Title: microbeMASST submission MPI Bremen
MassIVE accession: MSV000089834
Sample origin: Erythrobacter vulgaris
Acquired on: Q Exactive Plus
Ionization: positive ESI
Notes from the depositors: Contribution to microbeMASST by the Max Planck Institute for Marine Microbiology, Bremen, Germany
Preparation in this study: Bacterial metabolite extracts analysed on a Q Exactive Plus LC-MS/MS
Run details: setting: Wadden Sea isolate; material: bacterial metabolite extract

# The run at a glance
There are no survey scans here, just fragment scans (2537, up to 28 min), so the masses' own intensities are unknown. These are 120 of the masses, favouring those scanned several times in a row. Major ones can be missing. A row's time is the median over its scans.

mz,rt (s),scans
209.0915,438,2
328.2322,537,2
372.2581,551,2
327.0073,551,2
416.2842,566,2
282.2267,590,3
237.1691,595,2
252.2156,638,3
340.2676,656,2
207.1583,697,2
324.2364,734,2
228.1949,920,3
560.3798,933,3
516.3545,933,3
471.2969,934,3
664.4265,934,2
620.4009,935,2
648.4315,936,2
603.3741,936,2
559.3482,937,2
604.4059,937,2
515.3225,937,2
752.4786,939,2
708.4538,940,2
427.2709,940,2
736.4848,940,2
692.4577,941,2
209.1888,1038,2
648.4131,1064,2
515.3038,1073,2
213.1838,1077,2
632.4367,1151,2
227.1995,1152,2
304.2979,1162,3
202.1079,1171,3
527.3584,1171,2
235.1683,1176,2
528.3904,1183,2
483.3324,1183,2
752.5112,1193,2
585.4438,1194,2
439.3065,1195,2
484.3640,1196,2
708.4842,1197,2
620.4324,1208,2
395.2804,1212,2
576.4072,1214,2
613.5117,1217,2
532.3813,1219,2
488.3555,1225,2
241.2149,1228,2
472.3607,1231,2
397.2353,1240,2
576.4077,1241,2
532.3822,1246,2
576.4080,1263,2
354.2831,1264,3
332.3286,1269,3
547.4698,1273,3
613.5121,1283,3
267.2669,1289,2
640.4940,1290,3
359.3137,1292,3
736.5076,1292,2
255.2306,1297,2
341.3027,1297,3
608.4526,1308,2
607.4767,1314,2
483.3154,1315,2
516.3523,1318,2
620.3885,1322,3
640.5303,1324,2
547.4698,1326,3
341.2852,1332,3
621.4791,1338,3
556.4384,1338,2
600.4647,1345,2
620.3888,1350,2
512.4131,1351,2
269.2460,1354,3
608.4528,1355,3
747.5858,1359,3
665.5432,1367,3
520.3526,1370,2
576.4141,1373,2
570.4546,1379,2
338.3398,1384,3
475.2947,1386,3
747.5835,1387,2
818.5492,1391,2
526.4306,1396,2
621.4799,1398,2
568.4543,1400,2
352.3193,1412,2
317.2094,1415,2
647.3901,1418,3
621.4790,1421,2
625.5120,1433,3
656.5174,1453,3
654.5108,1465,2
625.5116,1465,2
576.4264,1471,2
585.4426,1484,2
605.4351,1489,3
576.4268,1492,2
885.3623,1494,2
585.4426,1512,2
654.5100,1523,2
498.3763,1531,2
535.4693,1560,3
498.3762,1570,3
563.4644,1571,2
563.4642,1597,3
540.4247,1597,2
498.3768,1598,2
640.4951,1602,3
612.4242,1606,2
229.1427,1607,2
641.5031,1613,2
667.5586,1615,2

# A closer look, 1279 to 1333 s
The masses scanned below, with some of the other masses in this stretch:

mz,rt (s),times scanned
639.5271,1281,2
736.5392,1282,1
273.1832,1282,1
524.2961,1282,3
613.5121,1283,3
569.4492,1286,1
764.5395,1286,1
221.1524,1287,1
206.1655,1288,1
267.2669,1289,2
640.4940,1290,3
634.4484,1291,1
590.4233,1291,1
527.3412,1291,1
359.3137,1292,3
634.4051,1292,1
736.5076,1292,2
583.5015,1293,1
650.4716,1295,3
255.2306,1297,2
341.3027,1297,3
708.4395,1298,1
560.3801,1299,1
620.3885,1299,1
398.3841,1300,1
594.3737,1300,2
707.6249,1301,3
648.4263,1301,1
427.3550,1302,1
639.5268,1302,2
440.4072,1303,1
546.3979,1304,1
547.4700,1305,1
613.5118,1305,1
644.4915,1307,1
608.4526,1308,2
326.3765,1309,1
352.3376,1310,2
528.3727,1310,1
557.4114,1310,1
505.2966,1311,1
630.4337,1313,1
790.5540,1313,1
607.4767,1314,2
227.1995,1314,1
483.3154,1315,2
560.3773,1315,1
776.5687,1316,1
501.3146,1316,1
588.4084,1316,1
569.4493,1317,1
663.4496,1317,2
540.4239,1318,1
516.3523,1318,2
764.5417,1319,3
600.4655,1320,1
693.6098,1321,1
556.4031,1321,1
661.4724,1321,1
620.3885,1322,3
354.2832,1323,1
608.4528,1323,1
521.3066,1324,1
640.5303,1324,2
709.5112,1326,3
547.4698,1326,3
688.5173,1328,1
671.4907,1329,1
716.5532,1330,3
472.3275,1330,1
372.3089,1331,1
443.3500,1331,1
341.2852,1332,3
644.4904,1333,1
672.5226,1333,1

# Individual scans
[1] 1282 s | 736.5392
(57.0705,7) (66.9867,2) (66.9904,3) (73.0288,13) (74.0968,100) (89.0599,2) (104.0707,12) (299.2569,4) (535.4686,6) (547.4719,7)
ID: Small ions: 104.0707 C4H10NO2+, 74.0968 C4H12N+, 73.0288 C3H5O2+.

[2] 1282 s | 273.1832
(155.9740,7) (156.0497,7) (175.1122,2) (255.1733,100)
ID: Tentatively Galaxolidone, CC1COC(=O)c2cc3c(cc21)C(C)(C)C(C)C3(C)C (C18H24O2, [M+H]+). Confidence 0.60.
Annotated peaks: 255.1733 C18H23O+
Structure candidates for C18H24O2 [M+H]+, most likely first: Galaxolidone, CC1COC(=O)c2cc3c(cc21)C(C)(C)C(C)C3(C)C, p=60%; none of these, p=40%

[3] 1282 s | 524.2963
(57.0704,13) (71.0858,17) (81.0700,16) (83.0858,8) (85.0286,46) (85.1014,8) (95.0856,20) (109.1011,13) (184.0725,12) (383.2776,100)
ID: Composition C24H47NO9P+; not identified further. Confidence 0.98. Likely class: Glycerophospholipids.
Annotated peaks: 57.0704 C4H9+; 71.0858 C5H11+; 81.0700 C6H9+; 83.0858 C6H11+; 85.0286 C4H5O2+; 85.1014 C6H13+; 95.0856 C7H11+; 109.1011 C8H13+; 184.0725 C5H15NO4P+; 383.2776 C22H39O5+

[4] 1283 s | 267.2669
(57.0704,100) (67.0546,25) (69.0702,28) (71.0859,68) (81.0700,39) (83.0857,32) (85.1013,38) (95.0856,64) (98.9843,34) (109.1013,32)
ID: Composition C18H35O+; not identified further. Confidence 1.00. Likely class: Fatty Acyls.
Annotated peaks: 57.0704 C4H9+; 67.0546 C5H7+; 69.0702 C5H9+; 71.0859 C5H11+; 81.0700 C6H9+; 83.0857 C6H11+; 85.1013 C6H13+; 95.0856 C7H11+; 109.1013 C8H13+

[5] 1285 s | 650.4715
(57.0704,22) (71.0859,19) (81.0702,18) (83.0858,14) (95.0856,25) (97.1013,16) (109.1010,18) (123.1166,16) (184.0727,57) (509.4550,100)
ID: Composition C34H69NO8P+; not identified further. Confidence 1.00.
Annotated peaks: 57.0704 C4H9+; 71.0859 C5H11+; 81.0702 C6H9+; 83.0858 C6H11+; 95.0856 C7H11+; 97.1013 C7H13+; 109.1010 C8H13+; 123.1166 C9H15+; 184.0727 C5H15NO4P+; 509.4550 C32H61O4+

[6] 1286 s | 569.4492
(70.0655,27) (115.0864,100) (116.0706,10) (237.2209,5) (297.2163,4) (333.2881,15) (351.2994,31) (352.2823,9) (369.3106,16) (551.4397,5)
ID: Level 4: C32H60N2O6 | [M+H]+.
Annotated peaks: 70.0655 C4H8N+; 115.0864 C5H11N2O+; 116.0706 C5H10NO2+; 237.2209 C16H29O+; 333.2881 C21H37N2O+; 351.2994 C21H39N2O2+; 369.3106 C21H41N2O3+; 551.4397 C32H59N2O5+

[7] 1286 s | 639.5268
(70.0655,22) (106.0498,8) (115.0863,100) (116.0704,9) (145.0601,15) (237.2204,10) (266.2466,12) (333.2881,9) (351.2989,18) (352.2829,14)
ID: C37H71N2O6+; most likely C37H70N2O6 as [M+H]+. No structure assigned. Confidence 0.81.
Annotated peaks: 70.0655 C4H8N+; 106.0498 C3H8NO3+; 115.0863 C5H11N2O+; 116.0704 C5H10NO2+; 145.0601 C5H9N2O3+; 237.2204 C16H29O+; 266.2466 C17H32NO+; 333.2881 C21H37N2O+; 351.2989 C21H39N2O2+; 352.2829 C21H38NO3+

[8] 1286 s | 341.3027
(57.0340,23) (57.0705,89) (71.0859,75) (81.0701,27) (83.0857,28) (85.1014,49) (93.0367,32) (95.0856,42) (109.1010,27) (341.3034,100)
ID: Probably MG 18:0, C21H42O4, as [M+H-H2O]+. Confidence 0.80.
Annotated peaks: 57.0340 C3H5O+; 57.0705 C4H9+; 71.0859 C5H11+; 81.0701 C6H9+; 83.0857 C6H11+; 85.1014 C6H13+; 95.0856 C7H11+; 109.1010 C8H13+; 341.3034 precursor

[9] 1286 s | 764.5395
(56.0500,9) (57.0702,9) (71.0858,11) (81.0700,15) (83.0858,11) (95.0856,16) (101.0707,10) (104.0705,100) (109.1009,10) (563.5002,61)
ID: Tentative composition C40H79NO10P+. Confidence 0.90. Likely class: Glycerophospholipids. This scan alone may not settle the call.
Annotated peaks: 57.0702 C4H9+; 71.0858 C5H11+; 81.0700 C6H9+; 83.0858 C6H11+; 95.0856 C7H11+; 109.1009 C8H13+; 563.5002 C36H67O4+

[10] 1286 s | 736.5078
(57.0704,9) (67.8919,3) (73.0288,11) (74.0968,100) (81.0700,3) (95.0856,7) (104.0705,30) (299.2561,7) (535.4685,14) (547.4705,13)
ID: Tentative composition C38H75NO10P+. Another ion of the same compound would help confirm this. Confidence 0.54.
Annotated peaks: 57.0704 C4H9+; 73.0288 C3H5O2+; 95.0856 C7H11+; 547.4705 C35H63O4+

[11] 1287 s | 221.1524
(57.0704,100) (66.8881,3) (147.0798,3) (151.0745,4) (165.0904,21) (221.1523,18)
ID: Composition C14H21O2+; not identified further. Confidence 1.00.
Annotated peaks: 57.0704 C4H9+; 151.0745 C9H11O2+; 165.0904 C10H13O2+; 221.1523 precursor

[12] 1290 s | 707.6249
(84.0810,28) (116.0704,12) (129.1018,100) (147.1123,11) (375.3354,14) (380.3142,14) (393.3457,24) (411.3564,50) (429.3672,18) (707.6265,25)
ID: Tentative composition C43H83N2O5+. Confidence 0.78.
Annotated peaks: 84.0810 C5H10N+; 116.0704 C5H10NO2+; 129.1018 C6H13N2O+; 147.1123 C6H15N2O2+; 375.3354 C24H43N2O+; 380.3142 C23H42NO3+; 393.3457 C24H45N2O2+; 411.3564 C24H47N2O3+; 429.3672 C24H49N2O4+; 707.6265 precursor

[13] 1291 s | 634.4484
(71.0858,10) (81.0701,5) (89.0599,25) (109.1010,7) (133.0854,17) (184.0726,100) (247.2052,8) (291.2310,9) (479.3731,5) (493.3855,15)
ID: Small ions: 133.0854 C6H13O3+, 109.1010 C8H13+, 89.0599 C4H9O2+, 71.0858 C5H11+. Often a marker: 133.0854 (polyethylene glycol unit), 89.0599 (polyethylene glycol unit); isomers are possible.

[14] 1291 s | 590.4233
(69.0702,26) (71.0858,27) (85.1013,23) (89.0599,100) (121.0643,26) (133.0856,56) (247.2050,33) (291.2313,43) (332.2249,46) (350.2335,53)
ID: Tentatively CCCCCCCCCc1ccc(OCCOCCOCCOCCOCCOCCOCCOCCO)cc1 (C31H56O9, [M+NH4]+). Confidence 0.65. Likely class: Phenol ethers.
Annotated peaks: 69.0702 C5H9+; 71.0858 C5H11+; 85.1013 C6H13+; 121.0643 C8H9O+; 247.2050 C17H27O+; 291.2313 C19H31O2+
Structure candidates for C31H56O9 [M+NH4]+, most likely first: CCCCCCCCCc1ccc(OCCOCCOCCOCCOCCOCCOCCOCCO)cc1, p=65%; CCCCCCCCCc1ccccc1OCCOCCOCCOCCOCCOCCOCCOCCO, p=4%; none of these, p=31%

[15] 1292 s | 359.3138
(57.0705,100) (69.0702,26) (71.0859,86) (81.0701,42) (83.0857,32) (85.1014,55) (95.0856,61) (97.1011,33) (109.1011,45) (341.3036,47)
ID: Comes out with scan 8, and the two masses fit one molecule, C21H42O4, as [M+H-H2O]+ there and [M+H]+ here. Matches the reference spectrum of MG 18:0: C21H42O4, ion [M+H]+. Branching and the place of the chain on the backbone are not determined.
Annotated peaks: 57.0705 C4H9+; 69.0702 C5H9+; 71.0859 C5H11+; 81.0701 C6H9+; 83.0857 C6H11+; 85.1014 C6H13+; 95.0856 C7H11+; 97.1011 C7H13+; 109.1011 C8H13+; 341.3036 C21H41O3+

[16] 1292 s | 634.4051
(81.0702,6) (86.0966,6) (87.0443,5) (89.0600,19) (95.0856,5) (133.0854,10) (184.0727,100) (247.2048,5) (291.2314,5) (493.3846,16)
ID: Tentative composition C32H61NO9P+. Confidence 0.81. Likely class: Glycerophospholipids.
Annotated peaks: 81.0702 C6H9+; 86.0966 C5H12N+; 87.0443 C4H7O2+; 95.0856 C7H11+; 184.0727 C5H15NO4P+; 247.2048 C17H27O+; 291.2314 C19H31O2+

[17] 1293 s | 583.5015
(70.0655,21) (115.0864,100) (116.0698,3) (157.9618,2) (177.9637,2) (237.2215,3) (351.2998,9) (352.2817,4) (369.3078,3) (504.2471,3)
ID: [M+H]+ of C34H66N2O5; a weak lead is CCCCCCCCCCCCCCC(=O)OC(CCCCCC)CCCCCCC(=O)NC(CCCN)C(=O)O or something close to it. Confidence 0.52. Likely class: Carboxylic acids and derivatives.
Annotated peaks: 70.0655 C4H8N+; 115.0864 C5H11N2O+; 351.2998 C21H39N2O2+
Structure candidates for C34H66N2O5 [M+H]+, most likely first: CCCCCCCCCCCCCCC(=O)OC(CCCCCC)CCCCCCC(=O)NC(CCCN)C(=O)O, p=15%; CCCCCCCCCCCC(CC(=O)NC(CCCN)C(=O)O)OC(=O)CCCCCCCCCCCC(C)C (in silico), p=5%; none of these, p=80%

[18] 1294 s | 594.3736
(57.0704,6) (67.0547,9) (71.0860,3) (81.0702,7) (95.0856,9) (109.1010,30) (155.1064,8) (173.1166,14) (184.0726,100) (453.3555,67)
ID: Composition C29H57NO9P+; not identified further. Confidence 0.99. Likely class: Glycerophospholipids.
Annotated peaks: 57.0704 C4H9+; 67.0547 C5H7+; 81.0702 C6H9+; 95.0856 C7H11+; 109.1010 C8H13+; 155.1064 C9H15O2+; 173.1166 C9H17O3+; 184.0726 C5H15NO4P+; 453.3555 C27H49O5+

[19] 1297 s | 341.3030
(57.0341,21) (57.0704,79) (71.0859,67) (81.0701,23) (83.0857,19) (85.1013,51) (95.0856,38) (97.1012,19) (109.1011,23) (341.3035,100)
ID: Probably MG 18:0, C21H42O4, as [M+H-H2O]+. Confidence 0.81.
Annotated peaks: 57.0341 C3H5O+; 57.0704 C4H9+; 71.0859 C5H11+; 81.0701 C6H9+; 83.0857 C6H11+; 85.1013 C6H13+; 95.0856 C7H11+; 97.1012 C7H13+; 109.1011 C8H13+; 341.3035 precursor

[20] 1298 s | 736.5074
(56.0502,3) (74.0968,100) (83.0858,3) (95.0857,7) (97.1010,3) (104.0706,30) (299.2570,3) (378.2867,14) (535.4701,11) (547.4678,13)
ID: Small ions: 104.0706 C4H10NO2+, 95.0857 C7H11+, 74.0968 C4H12N+. Ranked ion formulas (unconfirmed): C40H70N3O9+ 0.30.

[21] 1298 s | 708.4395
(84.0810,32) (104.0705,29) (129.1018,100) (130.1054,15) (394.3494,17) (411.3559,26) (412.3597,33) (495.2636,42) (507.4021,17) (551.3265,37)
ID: Small ions: 129.1018 C6H13N2O+, 104.0705 C4H10NO2+, 84.0810 C5H10N+. Often a marker: 84.0810 (lysine or pipecolate immonium); isomers are possible.

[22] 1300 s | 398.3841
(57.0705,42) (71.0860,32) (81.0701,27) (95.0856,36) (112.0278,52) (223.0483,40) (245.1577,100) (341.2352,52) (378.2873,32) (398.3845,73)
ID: Composition C29H49+; not identified further. The selected precursor is its M+1 isotope peak.

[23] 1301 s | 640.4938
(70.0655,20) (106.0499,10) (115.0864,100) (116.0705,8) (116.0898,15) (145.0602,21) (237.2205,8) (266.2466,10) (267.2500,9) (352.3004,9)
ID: [M+H]+ of C36H66N2O7; a weak lead is CCCCCCCCCC=CCCCCCCCCCC(=O)OC(CCC)CCCCCC(=O)NCC(=O)NC(CO)C(=O)O or something close to it. Confidence 0.52. Likely class: Carboxylic acids and derivatives. The selected precursor is its M+1 isotope peak.

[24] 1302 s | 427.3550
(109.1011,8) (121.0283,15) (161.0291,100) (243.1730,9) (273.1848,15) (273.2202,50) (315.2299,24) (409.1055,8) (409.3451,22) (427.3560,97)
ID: Tentative composition C29H47O2+. This scan alone may not settle the call.

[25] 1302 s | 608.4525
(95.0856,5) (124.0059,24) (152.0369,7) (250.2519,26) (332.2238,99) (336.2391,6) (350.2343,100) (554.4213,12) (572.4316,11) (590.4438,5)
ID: [M+H]+ of C32H65NO7S; a weak lead is RIF-1, CC(C)CCCCCCCCCCC(O)C(=O)NC(CS(=O)(=O)O)C(O)CC(O)CCCCCCCCCC(C)C or something close to it. Confidence 0.50.
Annotated peaks: 95.0856 C7H11+; 124.0059 C2H6NO3S+; 152.0369 C4H10NO3S+; 250.2519 C17H32N+; 332.2238 C17H34NO3S+; 350.2343 C17H36NO4S+; 554.4213 C32H60NO4S+; 572.4316 C32H62NO5S+; 590.4438 C32H64NO6S+
Structure candidates for C32H65NO7S [M+H]+, most likely first: RIF-1, CC(C)CCCCCCCCCCC(O)C(=O)NC(CS(=O)(=O)O)C(O)CC(O)CCCCCCCCCC(C)C, p=23%; none of these, p=77%

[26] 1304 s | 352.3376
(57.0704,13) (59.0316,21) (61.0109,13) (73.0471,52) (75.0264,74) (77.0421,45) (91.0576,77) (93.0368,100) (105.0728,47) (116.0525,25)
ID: Small ions: 57.0704 C4H9+.

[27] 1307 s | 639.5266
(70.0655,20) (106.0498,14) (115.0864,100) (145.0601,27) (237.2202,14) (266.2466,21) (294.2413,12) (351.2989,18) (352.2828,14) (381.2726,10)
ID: C37H71N2O6+; most likely C37H70N2O6 as [M+H]+. No structure assigned. Confidence 0.81.
Annotated peaks: 70.0655 C4H8N+; 106.0498 C3H8NO3+; 115.0864 C5H11N2O+; 145.0601 C5H9N2O3+; 237.2202 C16H29O+; 266.2466 C17H32NO+; 294.2413 C18H32NO2+; 351.2989 C21H39N2O2+; 352.2828 C21H38NO3+; 381.2726 C21H37N2O4+

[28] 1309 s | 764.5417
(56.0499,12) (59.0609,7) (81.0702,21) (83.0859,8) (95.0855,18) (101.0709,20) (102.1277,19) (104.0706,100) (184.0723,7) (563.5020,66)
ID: Tentative composition C40H79NO10P+. Confidence 0.90. Likely class: Glycerophospholipids. This scan alone may not settle the call.
Annotated peaks: 81.0702 C6H9+; 83.0859 C6H11+; 95.0855 C7H11+; 184.0723 C5H15NO4P+; 563.5020 C36H67O4+

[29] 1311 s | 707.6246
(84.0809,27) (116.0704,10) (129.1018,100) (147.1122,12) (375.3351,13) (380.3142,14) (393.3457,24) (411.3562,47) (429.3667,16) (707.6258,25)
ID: Tentative composition C43H83N2O5+. Confidence 0.78.
Annotated peaks: 84.0809 C5H10N+; 116.0704 C5H10NO2+; 129.1018 C6H13N2O+; 147.1122 C6H15N2O2+; 375.3351 C24H43N2O+; 380.3142 C23H42NO3+; 393.3457 C24H45N2O2+; 411.3562 C24H47N2O3+; 429.3667 C24H49N2O4+; 707.6258 precursor

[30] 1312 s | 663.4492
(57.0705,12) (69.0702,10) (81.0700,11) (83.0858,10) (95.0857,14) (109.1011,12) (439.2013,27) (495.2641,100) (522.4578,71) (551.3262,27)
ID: Likely Tris(2,4-di-tert-butylphenyl)phosphate, CC(C)(C)c1ccc(OP(=O)(Oc2ccc(C(C)(C)C)cc2C(C)(C)C)Oc2ccc(C(C)(C)C)cc2C(C)(C)C)c(C(C)(C)C)c1 or a close isomer (C42H63O4P, [M+H]+). Confidence 0.72.
Annotated peaks: 57.0705 C4H9+; 69.0702 C5H9+; 81.0700 C6H9+; 83.0858 C6H11+; 95.0857 C7H11+; 109.1011 C8H13+; 439.2013 C26H32O4P+; 495.2641 C30H40O4P+; 551.3262 C34H48O4P+
Structure candidates for C42H63O4P [M+H]+, most likely first: Tris(2,4-di-tert-butylphenyl)phosphate, CC(C)(C)c1ccc(OP(=O)(Oc2ccc(C(C)(C)C)cc2C(C)(C)C)Oc2ccc(C(C)(C)C)cc2C(C)(C)C)c(C(C)(C)C)c1, p=47%; tris(3,5-ditert-butylphenyl) phosphate, CC(C)(C)c1cc(OP(=O)(Oc2cc(C(C)(C)C)cc(C(C)(C)C)c2)Oc2cc(C(C)(C)C)cc(C(C)(C)C)c2)cc(C(C)(C)C)c1, p=3%; none of these, p=50%

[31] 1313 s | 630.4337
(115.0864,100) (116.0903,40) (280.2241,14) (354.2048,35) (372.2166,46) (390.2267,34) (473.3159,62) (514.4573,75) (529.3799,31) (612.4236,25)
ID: C32H65NNaO7S+; most likely C32H65NO7S as [M+Na]+. No structure assigned. Another ion of the same compound would help confirm this. Confidence 0.87.
Annotated peaks: 280.2241 C15H31NNaO2+; 372.2166 C17H35NNaO4S+; 390.2267 C17H37NNaO5S+; 612.4236 C32H63NNaO6S+

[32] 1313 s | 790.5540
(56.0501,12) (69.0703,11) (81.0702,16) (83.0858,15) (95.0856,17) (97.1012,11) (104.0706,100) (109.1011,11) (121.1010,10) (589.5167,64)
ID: Probably PS 36:1, C42H80NO10P, as [M+H]+. Confidence 0.85.
Annotated peaks: 56.0501 C3H6N+; 69.0703 C5H9+; 81.0702 C6H9+; 83.0858 C6H11+; 95.0856 C7H11+; 97.1012 C7H13+; 104.0706 C4H10NO2+; 109.1011 C8H13+; 121.1010 C9H13+; 589.5167 C38H69O4+

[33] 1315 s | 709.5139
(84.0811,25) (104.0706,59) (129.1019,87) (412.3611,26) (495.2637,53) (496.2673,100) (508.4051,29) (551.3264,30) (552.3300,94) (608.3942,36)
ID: Small ions: 129.1019 C6H13N2O+, 104.0706 C4H10NO2+, 84.0811 C5H10N+. Often a marker: 84.0811 (lysine or pipecolate immonium); isomers are possible.

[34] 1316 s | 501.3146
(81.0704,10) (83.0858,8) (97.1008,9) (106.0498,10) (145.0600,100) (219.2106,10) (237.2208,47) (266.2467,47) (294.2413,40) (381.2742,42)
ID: C25H45N2O8+; most likely C25H44N2O8 as [M+H]+. No structure assigned. Confidence 0.77.
Annotated peaks: 81.0704 C6H9+; 83.0858 C6H11+; 97.1008 C7H13+; 106.0498 C3H8NO3+; 145.0600 C5H9N2O3+; 219.2106 C16H27+; 237.2208 C16H29O+; 266.2467 C17H32NO+; 294.2413 C18H32NO2+; 381.2742 C21H37N2O4+

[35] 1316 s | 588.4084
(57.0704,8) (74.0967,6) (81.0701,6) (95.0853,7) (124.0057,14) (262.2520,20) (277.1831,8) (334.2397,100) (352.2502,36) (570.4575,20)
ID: Small ions: 95.0853 C7H11+, 81.0701 C6H9+, 74.0967 C4H12N+, 57.0704 C4H9+.

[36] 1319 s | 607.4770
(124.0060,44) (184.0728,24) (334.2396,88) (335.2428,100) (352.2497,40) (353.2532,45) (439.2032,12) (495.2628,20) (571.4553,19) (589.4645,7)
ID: C33H68NO6S+; most likely C33H67NO6S as [M+H]+. No structure assigned. Confidence 0.79. Likely class: Fatty Acyls. The selected precursor is its M+1 isotope peak.

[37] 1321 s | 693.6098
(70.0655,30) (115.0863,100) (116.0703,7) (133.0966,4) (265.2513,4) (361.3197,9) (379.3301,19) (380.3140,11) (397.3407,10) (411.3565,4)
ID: C42H81N2O5+; most likely C42H80N2O5 as [M+H]+. No structure assigned. Confidence 0.98. Likely class: Carboxylic acids and derivatives.
Annotated peaks: 70.0655 C4H8N+; 115.0863 C5H11N2O+; 116.0703 C5H10NO2+; 265.2513 C18H33O+; 361.3197 C23H41N2O+; 379.3301 C23H43N2O2+; 380.3140 C23H42NO3+; 397.3407 C23H45N2O3+
Structure candidates for C42H80N2O5 [M+H]+, most likely first: CCCCCCCCCCCCCCCC(CC(=O)NC(CCCN)C(=O)O)OC(=O)CCCCCCCCCC1CC1CCCCCC, p=24%; CCCCCCCCCC=CCCCCCCCC(=O)OC(CCCCCCCCC)CCCCCCCC(=O)NC(CCCN)C(=O)O, p=3%; CCCCCCCCC=CCCCCCCCCC(=O)OC(CCCCCCCCCCCCCCC)CC(=O)NC(CCCN)C(=O)O (in silico), p=3%; none of these, p=70%

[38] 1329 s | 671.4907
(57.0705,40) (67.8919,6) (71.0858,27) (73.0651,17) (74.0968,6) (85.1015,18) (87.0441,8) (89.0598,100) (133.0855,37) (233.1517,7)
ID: [M+H]+ of C34H70O12; a weak lead is CCCCCCCCCCCCOCCOCCOCCOCCOCCOCCOCCOCCOCCOCCOCCO or something close to it. Confidence 0.51.
Annotated peaks: 57.0705 C4H9+; 71.0858 C5H11+; 73.0651 C4H9O+; 85.1015 C6H13+; 87.0441 C4H7O2+; 89.0598 C4H9O2+; 133.0855 C6H13O3+

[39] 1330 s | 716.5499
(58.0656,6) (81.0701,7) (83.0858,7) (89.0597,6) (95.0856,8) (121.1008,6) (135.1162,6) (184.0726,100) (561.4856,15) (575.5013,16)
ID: Small ions: 135.1162 C10H15+, 121.1008 C9H13+, 95.0856 C7H11+, 89.0597 C4H9O2+, 83.0858 C6H11+, 81.0701 C6H9+, 58.0656 C3H8N+.

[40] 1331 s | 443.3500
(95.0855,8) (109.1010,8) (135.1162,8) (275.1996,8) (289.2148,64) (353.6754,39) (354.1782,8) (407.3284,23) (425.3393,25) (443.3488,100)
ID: C29H47O3+; most likely C29H46O3 as [M+H]+. No structure assigned. Confidence 0.84.
Annotated peaks: 95.0855 C7H11+; 109.1010 C8H13+; 135.1162 C10H15+; 275.1996 C18H27O2+; 289.2148 C19H29O2+; 425.3393 C29H45O2+; 443.3488 precursor
Structure candidates for C29H46O3 [M+H]+, most likely first: CC1(CO)CCC2(C)CCC3C(=CC(=O)C4C3(C)CCC3C(C)(C)C(O)CCC34C)C2C1, p=10%; none of these, p=90%

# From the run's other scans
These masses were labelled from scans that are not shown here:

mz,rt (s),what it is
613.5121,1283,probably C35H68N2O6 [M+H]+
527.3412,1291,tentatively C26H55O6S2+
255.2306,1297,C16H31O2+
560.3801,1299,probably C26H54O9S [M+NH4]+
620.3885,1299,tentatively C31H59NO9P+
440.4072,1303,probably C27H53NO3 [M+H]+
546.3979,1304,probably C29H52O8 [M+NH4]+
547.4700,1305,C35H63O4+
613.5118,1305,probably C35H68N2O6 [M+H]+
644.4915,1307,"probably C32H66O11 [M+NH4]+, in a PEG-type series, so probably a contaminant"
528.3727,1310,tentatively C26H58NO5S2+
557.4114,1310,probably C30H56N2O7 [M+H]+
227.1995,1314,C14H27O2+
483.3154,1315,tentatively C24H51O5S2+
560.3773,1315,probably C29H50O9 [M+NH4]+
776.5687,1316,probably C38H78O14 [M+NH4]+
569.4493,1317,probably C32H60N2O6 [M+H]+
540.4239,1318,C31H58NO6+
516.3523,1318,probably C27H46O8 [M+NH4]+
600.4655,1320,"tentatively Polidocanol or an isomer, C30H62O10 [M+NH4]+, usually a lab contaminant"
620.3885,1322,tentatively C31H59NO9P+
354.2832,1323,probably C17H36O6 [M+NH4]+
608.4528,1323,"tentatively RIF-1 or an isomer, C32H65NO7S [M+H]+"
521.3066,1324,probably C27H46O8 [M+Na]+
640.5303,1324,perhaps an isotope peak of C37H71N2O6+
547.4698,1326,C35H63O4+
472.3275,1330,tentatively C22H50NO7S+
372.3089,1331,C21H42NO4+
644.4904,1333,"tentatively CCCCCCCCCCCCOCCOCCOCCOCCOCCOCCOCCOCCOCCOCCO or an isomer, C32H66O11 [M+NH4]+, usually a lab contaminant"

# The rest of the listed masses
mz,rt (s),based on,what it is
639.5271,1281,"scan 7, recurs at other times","probably C37H70N2O6 [M+H]+ (perhaps background, or a peak's tail)"
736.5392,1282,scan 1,unlabelled
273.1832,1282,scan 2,"tentatively Galaxolidone, C18H24O2 [M+H]+, usually a lab contaminant"
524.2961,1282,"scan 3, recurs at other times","C24H47NO9P+ (perhaps background, or a peak's tail)"
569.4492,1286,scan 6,probably C32H60N2O6 [M+H]+
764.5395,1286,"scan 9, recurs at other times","tentatively C40H79NO10P+ (perhaps background, or a peak's tail)"
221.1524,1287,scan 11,C14H21O2+
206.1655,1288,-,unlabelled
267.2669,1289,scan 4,C18H35O+
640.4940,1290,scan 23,perhaps an isotope peak of C36H67N2O7+
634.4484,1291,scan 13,unlabelled
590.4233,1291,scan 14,"tentatively CCCCCCCCCc1ccc(OCCOCCOCCOCCOCCOCCOCCOCCO)cc1, C31H56O9 [M+NH4]+, usually a lab contaminant"
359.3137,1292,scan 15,"putatively MG 18:0, C21H42O4 [M+H]+"
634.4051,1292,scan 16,tentatively C32H61NO9P+
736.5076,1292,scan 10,tentatively C38H75NO10P+
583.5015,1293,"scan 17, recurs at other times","tentatively CCCCCCCCCCCCCCC(=O)OC(CCCCCC)CCCCCCC(=O)NC(CCCN)C(=O)O or an isomer, C34H66N2O5 [M+H]+ (perhaps background, or a peak's tail)"
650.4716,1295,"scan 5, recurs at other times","C34H69NO8P+ (perhaps background, or a peak's tail)"
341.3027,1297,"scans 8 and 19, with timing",probably [M+H-H2O]+ of the molecule that gives 359.3137 (putatively MG 18:0)
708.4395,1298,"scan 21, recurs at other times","unlabelled (perhaps background, or a peak's tail)"
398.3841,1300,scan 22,perhaps an isotope peak of C29H49+
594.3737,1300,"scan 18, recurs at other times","C29H57NO9P+ (perhaps background, or a peak's tail)"
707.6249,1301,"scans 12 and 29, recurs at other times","tentatively C43H83N2O5+ (perhaps background, or a peak's tail)"
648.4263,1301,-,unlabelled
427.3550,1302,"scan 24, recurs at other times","tentatively C29H47O2+ (perhaps background, or a peak's tail)"
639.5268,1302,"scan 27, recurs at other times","probably C37H70N2O6 [M+H]+ (perhaps background, or a peak's tail)"
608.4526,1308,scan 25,"tentatively RIF-1 or an isomer, C32H65NO7S [M+H]+"
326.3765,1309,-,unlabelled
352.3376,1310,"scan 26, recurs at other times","unlabelled (perhaps background, or a peak's tail)"
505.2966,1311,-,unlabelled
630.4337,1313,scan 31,probably C32H65NO7S [M+Na]+
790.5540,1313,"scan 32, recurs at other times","likely PS 36:1, C42H80NO10P [M+H]+ (perhaps background, or a peak's tail)"
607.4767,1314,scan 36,perhaps an isotope peak of C33H68NO6S+
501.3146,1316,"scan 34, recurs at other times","probably C25H44N2O8 [M+H]+ (perhaps background, or a peak's tail)"
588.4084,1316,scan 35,unlabelled
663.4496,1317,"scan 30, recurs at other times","likely Tris(2,4-di-tert-butylphenyl)phosphate or an isomer, C42H63O4P [M+H]+, usually a lab contaminant (perhaps background, or a peak's tail)"
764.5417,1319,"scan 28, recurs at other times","tentatively C40H79NO10P+ (perhaps background, or a peak's tail)"
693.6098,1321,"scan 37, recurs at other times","probably C42H80N2O5 [M+H]+ (perhaps background, or a peak's tail)"
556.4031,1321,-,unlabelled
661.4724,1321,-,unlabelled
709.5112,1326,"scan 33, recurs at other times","unlabelled (perhaps background, or a peak's tail)"
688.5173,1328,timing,"probably [M+NH4]+ of the molecule that gives 671.4907 (C34H70O12), usually a lab contaminant"
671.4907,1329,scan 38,"tentatively CCCCCCCCCCCCOCCOCCOCCOCCOCCOCCOCCOCCOCCOCCOCCO or an isomer, C34H70O12 [M+H]+, usually a lab contaminant"
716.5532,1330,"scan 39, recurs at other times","unlabelled (perhaps background, or a peak's tail)"
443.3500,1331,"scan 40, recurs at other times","probably C29H46O3 [M+H]+ (perhaps background, or a peak's tail)"
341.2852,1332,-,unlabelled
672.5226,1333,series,"probably an ethoxylated polymer, one of a series 44.026 Da apart in neutral mass"

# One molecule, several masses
- At 1292 s, 2 masses probably come from one molecule, putatively MG 18:0 (C21H42O4): 359.3137 [M+H]+ and 341.3027 [M+H-H2O]+.
- At 1329 s, 2 masses probably come from one molecule, tentatively CCCCCCCCCCCCOCCOCCOCCOCCOCCOCCOCCOCCOCCOCCOCCO or an isomer (C34H70O12), usually a lab contaminant: 671.4907 [M+H]+ and 688.5173 [M+NH4]+.